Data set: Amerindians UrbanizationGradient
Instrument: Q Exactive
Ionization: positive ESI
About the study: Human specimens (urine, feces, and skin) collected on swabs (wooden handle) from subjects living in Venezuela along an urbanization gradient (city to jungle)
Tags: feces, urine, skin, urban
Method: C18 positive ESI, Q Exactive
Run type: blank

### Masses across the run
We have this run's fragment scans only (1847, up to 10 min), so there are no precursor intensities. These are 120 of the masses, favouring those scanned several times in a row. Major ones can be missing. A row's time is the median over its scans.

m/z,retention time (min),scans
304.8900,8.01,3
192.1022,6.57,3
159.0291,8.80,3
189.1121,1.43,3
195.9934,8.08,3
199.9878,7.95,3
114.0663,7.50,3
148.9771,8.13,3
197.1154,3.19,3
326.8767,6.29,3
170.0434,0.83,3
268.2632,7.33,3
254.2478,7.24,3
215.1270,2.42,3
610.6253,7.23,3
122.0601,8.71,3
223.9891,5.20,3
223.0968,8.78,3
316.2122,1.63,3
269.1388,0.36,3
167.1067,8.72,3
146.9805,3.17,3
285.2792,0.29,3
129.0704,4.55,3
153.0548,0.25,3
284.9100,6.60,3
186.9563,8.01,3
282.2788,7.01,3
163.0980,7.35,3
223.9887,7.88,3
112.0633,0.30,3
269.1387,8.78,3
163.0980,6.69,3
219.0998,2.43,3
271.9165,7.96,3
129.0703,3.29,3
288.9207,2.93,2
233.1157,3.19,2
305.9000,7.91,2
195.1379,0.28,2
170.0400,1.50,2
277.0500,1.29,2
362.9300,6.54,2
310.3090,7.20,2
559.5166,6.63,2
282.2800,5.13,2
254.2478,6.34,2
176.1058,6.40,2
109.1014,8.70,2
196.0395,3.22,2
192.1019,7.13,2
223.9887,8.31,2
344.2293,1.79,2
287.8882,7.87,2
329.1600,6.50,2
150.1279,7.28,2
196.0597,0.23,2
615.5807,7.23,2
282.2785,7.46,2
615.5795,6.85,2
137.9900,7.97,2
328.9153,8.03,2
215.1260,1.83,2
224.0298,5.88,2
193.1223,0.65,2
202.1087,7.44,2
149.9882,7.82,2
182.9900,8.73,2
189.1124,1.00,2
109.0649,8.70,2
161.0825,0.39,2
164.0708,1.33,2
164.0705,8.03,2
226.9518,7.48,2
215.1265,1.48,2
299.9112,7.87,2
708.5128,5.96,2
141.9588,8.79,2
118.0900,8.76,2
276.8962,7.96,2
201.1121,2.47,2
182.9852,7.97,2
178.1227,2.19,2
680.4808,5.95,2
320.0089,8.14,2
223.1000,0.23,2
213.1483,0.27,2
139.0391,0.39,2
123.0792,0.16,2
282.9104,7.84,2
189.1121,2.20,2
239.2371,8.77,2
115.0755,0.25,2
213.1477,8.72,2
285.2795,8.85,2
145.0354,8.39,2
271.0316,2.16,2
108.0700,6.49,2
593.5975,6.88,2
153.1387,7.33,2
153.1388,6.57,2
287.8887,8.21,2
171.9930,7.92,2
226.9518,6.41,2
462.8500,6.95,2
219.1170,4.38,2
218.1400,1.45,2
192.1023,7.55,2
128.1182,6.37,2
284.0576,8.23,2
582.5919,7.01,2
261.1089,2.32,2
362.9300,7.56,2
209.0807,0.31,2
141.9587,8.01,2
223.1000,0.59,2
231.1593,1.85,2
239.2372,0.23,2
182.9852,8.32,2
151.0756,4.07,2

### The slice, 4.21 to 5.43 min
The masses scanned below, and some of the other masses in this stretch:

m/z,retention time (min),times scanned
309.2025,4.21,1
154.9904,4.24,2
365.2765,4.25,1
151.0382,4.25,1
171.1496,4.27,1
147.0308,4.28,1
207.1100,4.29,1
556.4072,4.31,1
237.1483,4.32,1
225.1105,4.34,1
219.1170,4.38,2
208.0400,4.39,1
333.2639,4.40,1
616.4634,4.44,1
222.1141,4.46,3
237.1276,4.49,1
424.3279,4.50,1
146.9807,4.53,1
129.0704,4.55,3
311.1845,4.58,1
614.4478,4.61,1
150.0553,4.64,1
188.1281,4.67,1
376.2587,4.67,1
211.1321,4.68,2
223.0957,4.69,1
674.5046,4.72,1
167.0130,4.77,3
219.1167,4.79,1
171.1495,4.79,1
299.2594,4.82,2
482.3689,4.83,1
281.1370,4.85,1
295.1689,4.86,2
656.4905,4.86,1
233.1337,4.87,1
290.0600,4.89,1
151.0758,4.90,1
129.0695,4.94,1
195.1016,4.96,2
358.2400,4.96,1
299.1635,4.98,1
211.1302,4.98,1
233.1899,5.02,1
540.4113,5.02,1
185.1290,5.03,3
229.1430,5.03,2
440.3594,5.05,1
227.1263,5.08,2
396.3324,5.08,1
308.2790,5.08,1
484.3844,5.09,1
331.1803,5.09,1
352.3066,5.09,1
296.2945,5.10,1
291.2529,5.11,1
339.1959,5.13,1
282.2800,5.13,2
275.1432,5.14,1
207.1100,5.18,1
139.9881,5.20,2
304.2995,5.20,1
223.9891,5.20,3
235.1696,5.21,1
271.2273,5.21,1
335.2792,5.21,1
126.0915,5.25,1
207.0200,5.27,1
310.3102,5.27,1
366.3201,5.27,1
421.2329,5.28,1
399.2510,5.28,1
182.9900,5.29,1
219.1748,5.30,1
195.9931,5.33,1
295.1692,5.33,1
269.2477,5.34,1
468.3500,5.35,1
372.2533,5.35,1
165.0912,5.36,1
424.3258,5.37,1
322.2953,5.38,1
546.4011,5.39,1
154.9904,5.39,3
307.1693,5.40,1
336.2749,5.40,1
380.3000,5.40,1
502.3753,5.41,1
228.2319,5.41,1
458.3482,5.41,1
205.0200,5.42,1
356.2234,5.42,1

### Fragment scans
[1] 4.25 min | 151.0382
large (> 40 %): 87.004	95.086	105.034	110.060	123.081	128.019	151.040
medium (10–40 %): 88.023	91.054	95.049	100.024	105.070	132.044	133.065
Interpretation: Best ion formula, uncertain: C8H7O3+. Much of the strong signal is not assigned to this ion.

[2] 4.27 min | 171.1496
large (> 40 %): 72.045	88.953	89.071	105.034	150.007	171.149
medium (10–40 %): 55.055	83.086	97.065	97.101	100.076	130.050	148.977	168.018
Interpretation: C9H19N2O+; most likely C9H18N2O as [M+H]+. No structure assigned. This scan alone may not settle the call.
Annotated peaks:
- 55.055 C4H7+ (C5H12N2O lost)
- 72.045 C3H6NO+ (C6H13N lost)
- 83.086 C6H11+ (C3H8N2O lost)
- 89.071 C3H9N2O+ (C6H10 lost)
- 97.065 C6H9O+ (C3H10N2 lost)
- 97.101 C7H13+ (C2H6N2O lost)
- 100.076 C5H10NO+ (C4H9N lost)
- 171.149 C9H19N2O+ (precursor)

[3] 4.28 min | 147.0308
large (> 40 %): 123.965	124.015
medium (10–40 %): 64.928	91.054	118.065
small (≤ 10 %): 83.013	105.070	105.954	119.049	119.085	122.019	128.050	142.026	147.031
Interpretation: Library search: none. Formula: undetermined. Low-mass fragments fit 83.013 C4H3O2+.

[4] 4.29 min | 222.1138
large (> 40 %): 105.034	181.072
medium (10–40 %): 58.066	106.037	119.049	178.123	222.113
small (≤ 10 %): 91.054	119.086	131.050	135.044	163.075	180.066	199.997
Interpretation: Best ion formula, uncertain: C12H16NO3+. This scan alone may not settle the call.
Annotated peaks:
- 58.066 C3H8N+ (C9H8O3 lost)
- 91.054 C7H7+ (C5H9NO3 lost)
- 105.034 C7H5O+ (C5H11NO2 lost)
- 119.049 C8H7O+ (C4H9NO2 lost)
- 119.086 C9H11+ (C3H5NO3 lost)
- 131.050 C9H7O+ (C3H9NO2 lost)
- 135.044 C8H7O2+ (C4H9NO lost)
- 163.075 C10H11O2+ (C2H5NO lost)
- 178.123 C11H16NO+ (CO2 lost)
- 180.066 C9H10NO3+ (C3H6 lost)
- 222.113 C12H16NO3+ (precursor)
Possible structures for C12H16NO3 [M]+ (probability):
- C[N+](C)(C)CC(=O)c1ccc(C(=O)O)cc1 (in silico) (7%)
- C[N+](C)(C)C(C(=O)O)C(=O)c1ccccc1 (in silico) (6%)
- something else (87%)

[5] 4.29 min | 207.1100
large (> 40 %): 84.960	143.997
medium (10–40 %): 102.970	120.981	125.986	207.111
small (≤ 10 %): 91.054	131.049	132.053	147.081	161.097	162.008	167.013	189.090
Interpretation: Best ion formula, uncertain: C9H16N2NaO2+. Another ion of the same compound would help confirm this. Much of the strong signal is not assigned to this ion.

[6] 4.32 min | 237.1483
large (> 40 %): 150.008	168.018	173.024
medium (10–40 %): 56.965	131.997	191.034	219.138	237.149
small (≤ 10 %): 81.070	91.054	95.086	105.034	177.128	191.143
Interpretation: Composition C14H21O3+; not identified further. This scan alone may not settle the call. Much of the strong signal is not assigned to this ion.

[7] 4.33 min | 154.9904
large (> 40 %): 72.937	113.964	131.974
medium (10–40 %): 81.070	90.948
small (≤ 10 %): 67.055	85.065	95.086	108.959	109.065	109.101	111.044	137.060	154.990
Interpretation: Likely inorganic or metal-containing ion.

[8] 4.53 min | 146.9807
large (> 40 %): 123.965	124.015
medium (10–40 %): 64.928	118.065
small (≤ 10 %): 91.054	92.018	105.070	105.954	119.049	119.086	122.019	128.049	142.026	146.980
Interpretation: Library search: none. Formula: undetermined.

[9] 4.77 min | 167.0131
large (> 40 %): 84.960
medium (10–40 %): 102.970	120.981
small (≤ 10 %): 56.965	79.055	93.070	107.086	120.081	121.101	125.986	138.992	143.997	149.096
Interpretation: Likely inorganic or metal-containing ion.

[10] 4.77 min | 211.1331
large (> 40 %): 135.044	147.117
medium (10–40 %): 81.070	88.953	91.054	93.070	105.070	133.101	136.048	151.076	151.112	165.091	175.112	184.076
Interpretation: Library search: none. Formula: undetermined. Mass differences fit 2 H2O to 175.112, C2H6O to 165.091, C2H4O2 to 151.112, CH2O2 + H2O to 147.117. Low-mass fragments fit 151.112 C10H15O+, 151.076 C9H11O2+, 147.117 C11H15+, 133.101 C10H13+, 105.070 C8H9+, 93.070 C7H9+, 91.054 C7H7+, 81.070 C6H9+. Commonly read as 91.054 (benzyl or tropylium), though other structures fit.

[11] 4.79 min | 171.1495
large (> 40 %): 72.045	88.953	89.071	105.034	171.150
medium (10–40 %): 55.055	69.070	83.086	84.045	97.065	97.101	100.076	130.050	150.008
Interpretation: Best ion formula, uncertain: C9H19N2O+.
Annotated peaks:
- 55.055 C4H7+ (C5H12N2O lost)
- 69.070 C5H9+ (C4H10N2O lost)
- 72.045 C3H6NO+ (C6H13N lost)
- 83.086 C6H11+ (C3H8N2O lost)
- 84.045 C4H6NO+ (C5H13N lost)
- 89.071 C3H9N2O+ (C6H10 lost)
- 97.065 C6H9O+ (C3H10N2 lost)
- 97.101 C7H13+ (C2H6N2O lost)
- 100.076 C5H10NO+ (C4H9N lost)
- 171.150 C9H19N2O+ (precursor)

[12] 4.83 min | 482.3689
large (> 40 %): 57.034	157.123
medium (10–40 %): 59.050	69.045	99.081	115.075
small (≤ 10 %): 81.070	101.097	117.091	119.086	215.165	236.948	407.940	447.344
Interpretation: Best ion formula, uncertain: C24H52NO8+.
Annotated peaks:
- 57.034 C3H5O+
- 59.050 C3H7O+
- 81.070 C6H9+
- 99.081 C6H11O+
- 101.097 C6H13O+
- 115.075 C6H11O2+
- 117.091 C6H13O2+
- 119.086 C9H11+
- 157.123 C9H17O2+
- 215.165 C12H23O3+
Possible structures for C24H48O8 [M+NH4]+ (probability):
- C=CCOCC(C)OCC(C)OCC(C)OCC(C)OCC(C)OCC(C)OCC(C)O (in silico) (15%)
- something else (85%)

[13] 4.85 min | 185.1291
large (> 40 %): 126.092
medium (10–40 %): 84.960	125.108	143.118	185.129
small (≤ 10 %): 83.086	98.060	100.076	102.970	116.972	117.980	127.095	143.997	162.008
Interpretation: Tentatively N-[3-(2-oxopyrrolidin-1-yl)propyl]acetamide, CC(=O)NCCCN1CCCC1=O (C9H16N2O2, [M+H]+).
Annotated peaks:
- 98.060 C5H8NO+ (C4H9NO lost)
- 100.076 C5H10NO+ (C4H7NO lost)
- 125.108 C7H13N2+ (C2H4O2 lost)
- 126.092 C7H12NO+ (C2H5NO lost)
- 143.118 C7H15N2O+ (C2H2O lost)
- 185.129 C9H17N2O2+ (precursor)
Possible structures for C9H16N2O2 [M+H]+ (probability):
- N-[3-(2-oxopyrrolidin-1-yl)propyl]acetamide, CC(=O)NCCCN1CCCC1=O (50%)
- something else (50%)

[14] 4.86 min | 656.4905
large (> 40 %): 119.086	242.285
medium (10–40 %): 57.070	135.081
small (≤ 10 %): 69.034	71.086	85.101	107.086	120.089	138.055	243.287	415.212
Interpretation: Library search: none. Formula candidates: C40H66NO6+, score 0.39. Low-mass fragments fit 135.081 C9H11O+, 119.086 C9H11+, 85.101 C6H13+, 71.086 C5H11+, 57.070 C4H9+.

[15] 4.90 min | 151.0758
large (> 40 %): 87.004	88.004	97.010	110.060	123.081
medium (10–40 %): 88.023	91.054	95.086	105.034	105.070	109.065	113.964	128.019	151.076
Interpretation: Composition C9H11O2+; not identified further. May be an in-source fragment.

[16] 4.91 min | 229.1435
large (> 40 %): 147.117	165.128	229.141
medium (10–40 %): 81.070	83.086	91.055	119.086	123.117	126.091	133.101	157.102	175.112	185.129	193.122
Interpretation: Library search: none. Formula: undetermined. Mass differences fit 2 H2O to 193.122, 3 H2O to 175.112, CH2O2 + H2O to 165.128, C6H10O4 to 83.086. Low-mass fragments fit 165.128 C11H17O+, 123.117 C9H15+, 83.086 C6H11+, 81.070 C6H9+.

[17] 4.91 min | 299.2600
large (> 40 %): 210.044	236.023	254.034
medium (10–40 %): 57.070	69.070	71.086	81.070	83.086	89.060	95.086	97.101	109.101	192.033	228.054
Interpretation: C18H35O3+; most likely C18H34O3 as [M+H]+. No structure assigned. Much of the strong signal is not assigned to this ion.

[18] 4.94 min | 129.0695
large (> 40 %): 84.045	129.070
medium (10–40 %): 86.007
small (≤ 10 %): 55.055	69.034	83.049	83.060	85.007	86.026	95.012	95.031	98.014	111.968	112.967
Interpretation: Best ion formula, uncertain: C10H9+.

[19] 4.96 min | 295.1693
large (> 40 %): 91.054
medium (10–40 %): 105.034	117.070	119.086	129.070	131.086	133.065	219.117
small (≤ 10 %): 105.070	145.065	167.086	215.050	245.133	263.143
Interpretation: Best ion formula, uncertain: C20H23O2+.
Annotated peaks:
- 91.054 C7H7+
- 105.034 C7H5O+ (C13H18O lost)
- 105.070 C8H9+ (C12H14O2 lost)
- 117.070 C9H9+ (C11H14O2 lost)
- 119.086 C9H11+ (C11H12O2 lost)
- 129.070 C10H9+ (C10H14O2 lost)
- 131.086 C10H11+ (C10H12O2 lost)
- 133.065 C9H9O+ (C11H14O lost)
- 145.065 C10H9O+ (C10H14O lost)
- 167.086 C13H11+ (C7H12O2 lost)
- 219.117 C17H15+ (C3H8O2 lost)
- 245.133 C19H17+
- 263.143 C19H19O+ (CH4O lost)
Possible structures for C20H22O2 [M+H]+ (probability):
- uab-30, CC(=CC=CC(C)=CC(=O)O)C=C1CCCc2ccccc21 (10%)
- something else (90%)

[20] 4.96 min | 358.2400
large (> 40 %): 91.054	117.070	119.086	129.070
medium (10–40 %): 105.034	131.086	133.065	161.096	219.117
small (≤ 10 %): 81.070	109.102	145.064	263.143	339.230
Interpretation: C22H32NO3+; most likely C22H28O3 as [M+NH4]+. No structure assigned.
Annotated peaks:
- 81.070 C6H9+
- 91.054 C7H7+
- 105.034 C7H5O+
- 109.102 C8H13+
- 117.070 C9H9+
- 119.086 C9H11+
- 129.070 C10H9+
- 131.086 C10H11+
- 133.065 C9H9O+
- 145.064 C10H9O+
- 161.096 C11H13O+ (C11H19NO2 lost)
- 263.143 C19H19O+

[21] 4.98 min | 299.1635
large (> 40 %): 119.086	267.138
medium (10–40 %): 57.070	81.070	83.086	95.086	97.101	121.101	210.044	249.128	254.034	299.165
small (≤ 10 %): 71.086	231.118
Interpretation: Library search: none. Formula candidates: C19H23O3+, score 0.33. Mass differences fit CH4O to 267.138. Low-mass fragments fit 121.101 C9H13+, 119.086 C9H11+, 97.101 C7H13+, 95.086 C7H11+, 83.086 C6H11+, 81.070 C6H9+, 71.086 C5H11+, 57.070 C4H9+.

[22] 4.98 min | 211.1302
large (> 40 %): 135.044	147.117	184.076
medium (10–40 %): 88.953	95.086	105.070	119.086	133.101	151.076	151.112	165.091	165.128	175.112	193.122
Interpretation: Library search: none. Formula: undetermined. Low-mass fragments fit 151.076 C9H11O2+.

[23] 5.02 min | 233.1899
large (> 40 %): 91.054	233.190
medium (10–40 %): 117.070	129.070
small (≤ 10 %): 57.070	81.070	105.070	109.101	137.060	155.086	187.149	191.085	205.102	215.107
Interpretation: C16H25O+; most likely C16H24O as [M+H]+. No structure assigned.
Annotated peaks:
- 57.070 C4H9+ (C12H16O lost)
- 81.070 C6H9+ (C10H16O lost)
- 91.054 C7H7+ (C9H18O lost)
- 105.070 C8H9+ (C8H16O lost)
- 109.101 C8H13+ (C8H12O lost)
- 117.070 C9H9+ (C7H16O lost)
- 187.149 C14H19+ (C2H6O lost)
- 233.190 C16H25O+ (precursor)
Possible structures for C16H24O [M+H]+ (probability):
- p-Octylacetophenone, CCCCCCCCc1ccc(C(C)=O)cc1 (53%)
- something else (47%)

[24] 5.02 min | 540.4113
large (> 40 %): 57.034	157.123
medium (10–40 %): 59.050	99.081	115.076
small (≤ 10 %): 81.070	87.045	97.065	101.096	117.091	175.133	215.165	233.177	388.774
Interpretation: C27H58NO9+; most likely C27H54O9 as [M+NH4]+. No structure assigned. Likely class: Organooxygen compounds.
Annotated peaks:
- 57.034 C3H5O+
- 59.050 C3H7O+
- 99.081 C6H11O+
- 101.096 C6H13O+
- 115.076 C6H11O2+
- 117.091 C6H13O2+
- 157.123 C9H17O2+
Possible structures for C27H54O9 [M+NH4]+ (probability):
- C=CCOCC(C)OCC(C)OCC(C)OCC(C)OCC(C)OCC(C)OCC(C)OCC(C)O (in silico) (19%)
- C=CCOC(C)COC(C)COC(C)COC(C)COC(C)COC(C)COC(C)COC(C)CO (in silico) (3%)
- something else (78%)

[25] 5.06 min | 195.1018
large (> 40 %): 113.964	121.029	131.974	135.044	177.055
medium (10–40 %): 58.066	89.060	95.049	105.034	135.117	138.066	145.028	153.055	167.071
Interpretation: Composition C11H15O3+; not identified further.
Annotated peaks:
- 95.049 C6H7O+ (C5H8O2 lost)
- 105.034 C7H5O+ (C4H10O2 lost)
- 121.029 C7H5O2+ (C4H10O lost)
- 135.044 C8H7O2+ (C3H8O lost)
- 153.055 C8H9O3+ (C3H6 lost)
- 167.071 C9H11O3+ (C2H4 lost)
Possible structures for C11H14O3 [M+H]+ (probability):
- Aspergone B, CC=CC=C1C=C(CC(C)O)C(=O)O1 (10%)
- Isobutyl salicylate, CC(C)COC(=O)c1ccccc1O (4%)
- something else (86%)

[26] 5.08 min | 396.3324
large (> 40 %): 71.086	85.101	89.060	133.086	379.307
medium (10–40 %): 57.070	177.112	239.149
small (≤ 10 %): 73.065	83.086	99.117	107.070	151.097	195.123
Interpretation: [M+NH4]+ of C20H42O6; a weak lead is 2-[2-[2-[2-(2-decoxyethoxy)ethoxy]ethoxy]ethoxy]ethanol, CCCCCCCCCCOCCOCCOCCOCCOCCO or something close to it. Likely class: Organooxygen compounds.
Annotated peaks:
- 57.070 C4H9+
- 71.086 C5H11+
- 73.065 C4H9O+
- 83.086 C6H11+
- 85.101 C6H13+
- 89.060 C4H9O2+
- 99.117 C7H15+
- 133.086 C6H13O3+
- 151.097 C6H15O4+
- 177.112 C8H17O4+
- 195.123 C8H19O5+
- 239.149 C10H23O6+ (C10H23N lost)
- 379.307 C20H43O6+ (NH3 lost)

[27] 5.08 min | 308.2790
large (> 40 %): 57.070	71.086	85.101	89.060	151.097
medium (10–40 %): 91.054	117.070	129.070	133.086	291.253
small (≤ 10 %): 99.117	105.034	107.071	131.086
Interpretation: [M+NH4]+ of C16H34O4; a weak lead is 2-[2-(2-decoxyethoxy)ethoxy]ethanol, CCCCCCCCCCOCCOCCOCCO or something close to it. Likely class: Organooxygen compounds.
Annotated peaks:
- 57.070 C4H9+
- 71.086 C5H11+
- 85.101 C6H13+
- 91.054 C7H7+
- 99.117 C7H15+
- 107.071 C4H11O3+
- 151.097 C6H15O4+ (C10H23N lost)
- 291.253 C16H35O4+ (NH3 lost)
Possible structures for C16H34O4 [M+NH4]+ (probability):
- 2-[2-(2-decoxyethoxy)ethoxy]ethanol, CCCCCCCCCCOCCOCCOCCO (32%)
- 2-[2-[2-(7-methylnonoxy)ethoxy]ethoxy]ethanol, CCC(C)CCCCCCOCCOCCOCCO (6%)
- 2-[2-[2-(8-methylnonoxy)ethoxy]ethoxy]ethanol, CC(C)CCCCCCCOCCOCCOCCO (5%)
- 2-[2-[2-(3-methylnonoxy)ethoxy]ethoxy]ethanol, CCCCCCC(C)CCOCCOCCOCCO (4%)
- 2-[2-[2-(2-methylnonoxy)ethoxy]ethoxy]ethanol, CCCCCCCC(C)COCCOCCOCCO (3%)
- something else (50%)

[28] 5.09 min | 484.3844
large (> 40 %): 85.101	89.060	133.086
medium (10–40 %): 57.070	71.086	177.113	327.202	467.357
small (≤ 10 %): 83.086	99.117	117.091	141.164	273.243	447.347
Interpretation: [M+NH4]+ of C24H50O8; a weak lead is CCCCCCCCCCOCCOCCOCCOCCOCCOCCOCCO or something close to it. Likely class: Organooxygen compounds.
Annotated peaks:
- 57.070 C4H9+
- 71.086 C5H11+
- 83.086 C6H11+
- 85.101 C6H13+
- 89.060 C4H9O2+
- 117.091 C6H13O2+
- 133.086 C6H13O3+
- 141.164 C10H21+
- 177.113 C8H17O4+
- 327.202 C14H31O8+ (C10H23N lost)
- 467.357 C24H51O8+ (NH3 lost)

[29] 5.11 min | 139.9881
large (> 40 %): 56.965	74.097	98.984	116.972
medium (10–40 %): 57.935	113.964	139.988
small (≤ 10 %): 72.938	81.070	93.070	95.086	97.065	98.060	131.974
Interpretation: Likely inorganic or metal-containing ion. This scan alone may not settle the call.

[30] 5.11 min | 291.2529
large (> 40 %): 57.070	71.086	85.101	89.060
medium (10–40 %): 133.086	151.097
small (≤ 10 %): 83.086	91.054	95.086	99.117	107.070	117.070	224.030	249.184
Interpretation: Appears at about the same time as scan 27, and together they fit one molecule, C16H34O4, as [M+NH4]+ there and [M+H]+ here. [M+H]+ of C16H34O4; a weak lead is 2-[2-(2-decoxyethoxy)ethoxy]ethanol, CCCCCCCCCCOCCOCCOCCO or something close to it. Likely class: Organooxygen compounds.
Annotated peaks:
- 57.070 C4H9+
- 71.086 C5H11+
- 85.101 C6H13+
- 107.070 C4H11O3+ (C12H24O lost)
- 151.097 C6H15O4+ (C10H20 lost)

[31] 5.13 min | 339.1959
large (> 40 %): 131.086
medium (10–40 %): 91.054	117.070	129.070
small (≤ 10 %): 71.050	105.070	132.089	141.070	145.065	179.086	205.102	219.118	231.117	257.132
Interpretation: C22H27O3+; most likely C22H26O3 as [M+H]+. No structure assigned.
Annotated peaks:
- 71.050 C4H7O+
- 91.054 C7H7+
- 105.070 C8H9+
- 117.070 C9H9+
- 129.070 C10H9+
- 131.086 C10H11+
- 141.070 C11H9+ (C11H18O3 lost)
- 179.086 C14H11+ (C8H16O3 lost)
- 219.118 C17H15+ (C5H12O3 lost)
- 257.132 C20H17+

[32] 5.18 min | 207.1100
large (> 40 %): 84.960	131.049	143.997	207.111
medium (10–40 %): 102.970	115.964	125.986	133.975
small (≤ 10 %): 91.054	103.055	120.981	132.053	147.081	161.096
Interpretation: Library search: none. Formula: undetermined.

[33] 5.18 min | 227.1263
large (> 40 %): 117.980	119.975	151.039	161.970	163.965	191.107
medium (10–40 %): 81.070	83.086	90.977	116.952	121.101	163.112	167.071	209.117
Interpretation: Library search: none. Formula: undetermined. Low-mass fragments fit 167.071 C9H11O3+, 121.101 C9H13+, 83.086 C6H11+, 81.070 C6H9+.

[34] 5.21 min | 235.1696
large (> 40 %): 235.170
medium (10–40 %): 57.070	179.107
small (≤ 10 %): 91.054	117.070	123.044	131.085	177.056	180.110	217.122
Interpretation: [M+H]+ of C15H22O2; a weak lead is 3,5-Ditert-butyl-4-hydroxybenzaldehyde, CC(C)(C)c1cc(C=O)cc(C(C)(C)C)c1O or something close to it.
Annotated peaks:
- 57.070 C4H9+ (C11H14O2 lost)
- 91.054 C7H7+ (C8H16O2 lost)
- 123.044 C7H7O2+ (C8H16 lost)
- 131.085 C10H11+ (C5H12O2 lost)
- 179.107 C11H15O2+ (C4H8 lost)
- 235.170 C15H23O2+ (precursor)
Possible structures for C15H22O2 [M+H]+ (probability):
- 3,5-Ditert-butyl-4-hydroxybenzaldehyde, CC(C)(C)c1cc(C=O)cc(C(C)(C)C)c1O (44%)
- 3,5-Di-tert-butylsalicylaldehyde, CC(C)(C)c1cc(C=O)c(O)c(C(C)(C)C)c1 (6%)
- something else (50%)

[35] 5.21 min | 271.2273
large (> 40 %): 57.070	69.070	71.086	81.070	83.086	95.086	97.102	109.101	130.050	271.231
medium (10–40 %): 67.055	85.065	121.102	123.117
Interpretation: Composition C16H31O3+; not identified further. This scan alone may not settle the call.
Annotated peaks:
- 57.070 C4H9+
- 67.055 C5H7+
- 69.070 C5H9+
- 71.086 C5H11+
- 81.070 C6H9+ (C10H22O3 lost)
- 83.086 C6H11+ (C10H20O3 lost)
- 85.065 C5H9O+ (C11H22O2 lost)
- 95.086 C7H11+ (C9H20O3 lost)
- 97.102 C7H13+ (C9H18O3 lost)
- 109.101 C8H13+ (C8H18O3 lost)
- 121.102 C9H13+
- 123.117 C9H15+ (C7H16O3 lost)
Possible structures for C16H30O3 [M+H]+ (probability):
- 9-Oxohexadecanoic acid, CCCCCCCC(=O)CCCCCCCC(=O)O (22%)
- 10-keto palmitic acid, CCCCCCC(=O)CCCCCCCCC(=O)O (5%)
- something else (73%)

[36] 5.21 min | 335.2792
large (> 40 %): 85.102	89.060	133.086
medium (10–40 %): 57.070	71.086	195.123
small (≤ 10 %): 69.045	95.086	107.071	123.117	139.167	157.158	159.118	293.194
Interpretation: [M+H]+ of C18H38O5; a weak lead is 2-[2-[2-(2-decoxyethoxy)ethoxy]ethoxy]ethanol, CCCCCCCCCCOCCOCCOCCOCCO or something close to it. Likely class: Organooxygen compounds.
Annotated peaks:
- 57.070 C4H9+
- 71.086 C5H11+
- 85.102 C6H13+
- 95.086 C7H11+
- 107.071 C4H11O3+
- 123.117 C9H15+
- 159.118 C12H15+
- 195.123 C8H19O5+ (C10H20 lost)

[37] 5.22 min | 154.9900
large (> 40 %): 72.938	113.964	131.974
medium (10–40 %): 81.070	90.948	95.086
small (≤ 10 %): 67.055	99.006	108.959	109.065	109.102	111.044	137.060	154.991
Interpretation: Probably not a sample metabolite as such: iron adduct ion, FeC4H7N2O+.

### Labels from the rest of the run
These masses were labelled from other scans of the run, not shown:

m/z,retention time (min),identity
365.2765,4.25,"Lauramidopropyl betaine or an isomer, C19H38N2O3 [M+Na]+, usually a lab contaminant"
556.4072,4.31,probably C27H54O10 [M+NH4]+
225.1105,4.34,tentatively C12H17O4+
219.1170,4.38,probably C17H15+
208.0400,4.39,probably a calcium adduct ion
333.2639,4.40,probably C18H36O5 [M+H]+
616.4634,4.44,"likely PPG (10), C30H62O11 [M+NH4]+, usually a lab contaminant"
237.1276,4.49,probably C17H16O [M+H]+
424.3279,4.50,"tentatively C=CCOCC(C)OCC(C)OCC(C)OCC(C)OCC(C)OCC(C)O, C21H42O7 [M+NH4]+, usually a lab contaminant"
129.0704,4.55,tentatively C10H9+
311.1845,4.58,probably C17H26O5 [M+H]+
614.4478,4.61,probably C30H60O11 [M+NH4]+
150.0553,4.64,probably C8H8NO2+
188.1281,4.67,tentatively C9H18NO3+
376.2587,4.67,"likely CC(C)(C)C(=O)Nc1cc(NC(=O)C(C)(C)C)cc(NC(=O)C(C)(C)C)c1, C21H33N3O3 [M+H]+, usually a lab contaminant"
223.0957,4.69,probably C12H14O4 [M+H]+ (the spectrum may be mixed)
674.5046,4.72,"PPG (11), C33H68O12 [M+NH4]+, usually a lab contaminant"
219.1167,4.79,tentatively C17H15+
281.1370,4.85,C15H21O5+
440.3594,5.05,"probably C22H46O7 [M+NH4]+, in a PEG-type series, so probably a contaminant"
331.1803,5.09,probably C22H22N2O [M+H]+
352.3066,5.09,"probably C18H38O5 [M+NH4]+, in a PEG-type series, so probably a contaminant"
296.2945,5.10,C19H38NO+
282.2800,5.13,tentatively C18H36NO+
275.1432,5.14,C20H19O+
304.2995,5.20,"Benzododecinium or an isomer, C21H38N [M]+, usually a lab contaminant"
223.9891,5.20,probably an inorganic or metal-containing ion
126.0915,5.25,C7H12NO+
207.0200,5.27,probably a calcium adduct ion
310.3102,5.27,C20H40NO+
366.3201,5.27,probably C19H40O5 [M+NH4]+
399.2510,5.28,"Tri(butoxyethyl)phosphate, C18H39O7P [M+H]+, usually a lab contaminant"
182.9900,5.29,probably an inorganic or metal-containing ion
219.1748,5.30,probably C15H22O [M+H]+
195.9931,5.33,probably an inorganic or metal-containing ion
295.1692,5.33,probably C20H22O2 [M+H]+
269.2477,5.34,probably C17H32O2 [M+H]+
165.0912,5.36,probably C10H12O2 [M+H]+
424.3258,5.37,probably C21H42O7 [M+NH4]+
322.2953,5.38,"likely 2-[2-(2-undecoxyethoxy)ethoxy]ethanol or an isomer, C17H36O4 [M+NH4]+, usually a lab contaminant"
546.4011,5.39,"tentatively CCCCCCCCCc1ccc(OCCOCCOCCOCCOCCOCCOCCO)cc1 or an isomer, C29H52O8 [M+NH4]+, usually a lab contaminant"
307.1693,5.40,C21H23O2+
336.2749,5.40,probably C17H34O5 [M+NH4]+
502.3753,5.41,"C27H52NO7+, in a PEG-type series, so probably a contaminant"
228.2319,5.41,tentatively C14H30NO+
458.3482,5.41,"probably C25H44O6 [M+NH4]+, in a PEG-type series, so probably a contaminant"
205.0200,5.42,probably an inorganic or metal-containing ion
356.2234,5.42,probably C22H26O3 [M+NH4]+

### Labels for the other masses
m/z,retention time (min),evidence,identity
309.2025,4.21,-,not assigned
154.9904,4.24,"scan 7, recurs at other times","probably an inorganic or metal-containing ion (perhaps background, or a peak's tail)"
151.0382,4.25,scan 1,tentatively C8H7O3+ (the spectrum may be mixed)
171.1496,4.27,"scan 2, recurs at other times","probably C9H18N2O [M+H]+ (perhaps background, or a peak's tail)"
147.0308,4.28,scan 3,not assigned
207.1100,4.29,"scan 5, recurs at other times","tentatively C9H16N2NaO2+ (the spectrum may be mixed) (perhaps background, or a peak's tail)"
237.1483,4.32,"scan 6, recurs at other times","probably C14H21O3+ (the spectrum may be mixed) (perhaps background, or a peak's tail)"
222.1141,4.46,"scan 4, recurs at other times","tentatively C12H16NO3+ (perhaps background, or a peak's tail)"
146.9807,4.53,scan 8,not assigned
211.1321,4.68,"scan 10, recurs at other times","not assigned (perhaps background, or a peak's tail)"
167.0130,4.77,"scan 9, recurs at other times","probably an inorganic or metal-containing ion (perhaps background, or a peak's tail)"
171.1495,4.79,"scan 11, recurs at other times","tentatively C9H19N2O+ (perhaps background, or a peak's tail)"
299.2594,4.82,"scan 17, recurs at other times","probably C18H34O3 [M+H]+ (the spectrum may be mixed) (perhaps background, or a peak's tail)"
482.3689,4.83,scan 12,tentatively C24H52NO8+
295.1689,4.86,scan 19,tentatively C20H23O2+
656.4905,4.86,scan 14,not assigned
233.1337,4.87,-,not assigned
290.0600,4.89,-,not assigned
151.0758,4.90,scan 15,probably C9H11O2+
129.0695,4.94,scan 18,tentatively C10H9+
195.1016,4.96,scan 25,C11H15O3+
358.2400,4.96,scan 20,probably C22H28O3 [M+NH4]+
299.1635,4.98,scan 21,not assigned
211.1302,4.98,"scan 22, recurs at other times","not assigned (perhaps background, or a peak's tail)"
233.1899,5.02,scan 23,probably C16H24O [M+H]+
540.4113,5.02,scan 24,probably C27H54O9 [M+NH4]+
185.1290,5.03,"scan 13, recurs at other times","tentatively N-[3-(2-oxopyrrolidin-1-yl)propyl]acetamide, C9H16N2O2 [M+H]+ (perhaps background, or a peak's tail)"
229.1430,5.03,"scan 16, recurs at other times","not assigned (perhaps background, or a peak's tail)"
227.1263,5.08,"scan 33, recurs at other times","not assigned (perhaps background, or a peak's tail)"
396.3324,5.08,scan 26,"tentatively 2-[2-[2-[2-(2-decoxyethoxy)ethoxy]ethoxy]ethoxy]ethanol or an isomer, C20H42O6 [M+NH4]+, usually a lab contaminant"
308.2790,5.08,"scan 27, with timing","probably [M+NH4]+ of the molecule that gives 291.2529 (tentatively 2-[2-(2-decoxyethoxy)ethoxy]ethanol or an isomer), usually a lab contaminant"
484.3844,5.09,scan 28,"tentatively CCCCCCCCCCOCCOCCOCCOCCOCCOCCOCCO or an isomer, C24H50O8 [M+NH4]+, usually a lab contaminant"
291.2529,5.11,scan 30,"tentatively 2-[2-(2-decoxyethoxy)ethoxy]ethanol or an isomer, C16H34O4 [M+H]+, usually a lab contaminant"
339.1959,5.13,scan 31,probably C22H26O3 [M+H]+
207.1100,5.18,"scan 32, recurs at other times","not assigned (perhaps background, or a peak's tail)"
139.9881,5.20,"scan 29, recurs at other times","probably an inorganic or metal-containing ion (perhaps background, or a peak's tail)"
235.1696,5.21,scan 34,"tentatively 3,5-Ditert-butyl-4-hydroxybenzaldehyde or an isomer, C15H22O2 [M+H]+, usually a lab contaminant"
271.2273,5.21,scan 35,probably C16H31O3+
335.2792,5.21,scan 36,"tentatively 2-[2-[2-(2-decoxyethoxy)ethoxy]ethoxy]ethanol or an isomer, C18H38O5 [M+H]+, usually a lab contaminant"
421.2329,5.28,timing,"probably [M+Na]+ of the molecule that gives 399.2510 (Tri(butoxyethyl)phosphate), usually a lab contaminant"
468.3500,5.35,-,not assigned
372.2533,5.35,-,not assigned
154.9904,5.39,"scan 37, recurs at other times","probably an iron adduct ion (perhaps background, or a peak's tail)"
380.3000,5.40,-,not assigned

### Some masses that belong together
- At 5.11 min, 2 masses probably come from one molecule, tentatively 2-[2-(2-decoxyethoxy)ethoxy]ethanol or an isomer (C16H34O4), usually a lab contaminant: 291.2529 [M+H]+ and 308.2790 [M+NH4]+.
- At 5.28 min, 2 masses probably come from one molecule, Tri(butoxyethyl)phosphate (C18H39O7P), usually a lab contaminant: 399.2510 [M+H]+ and 421.2329 [M+Na]+.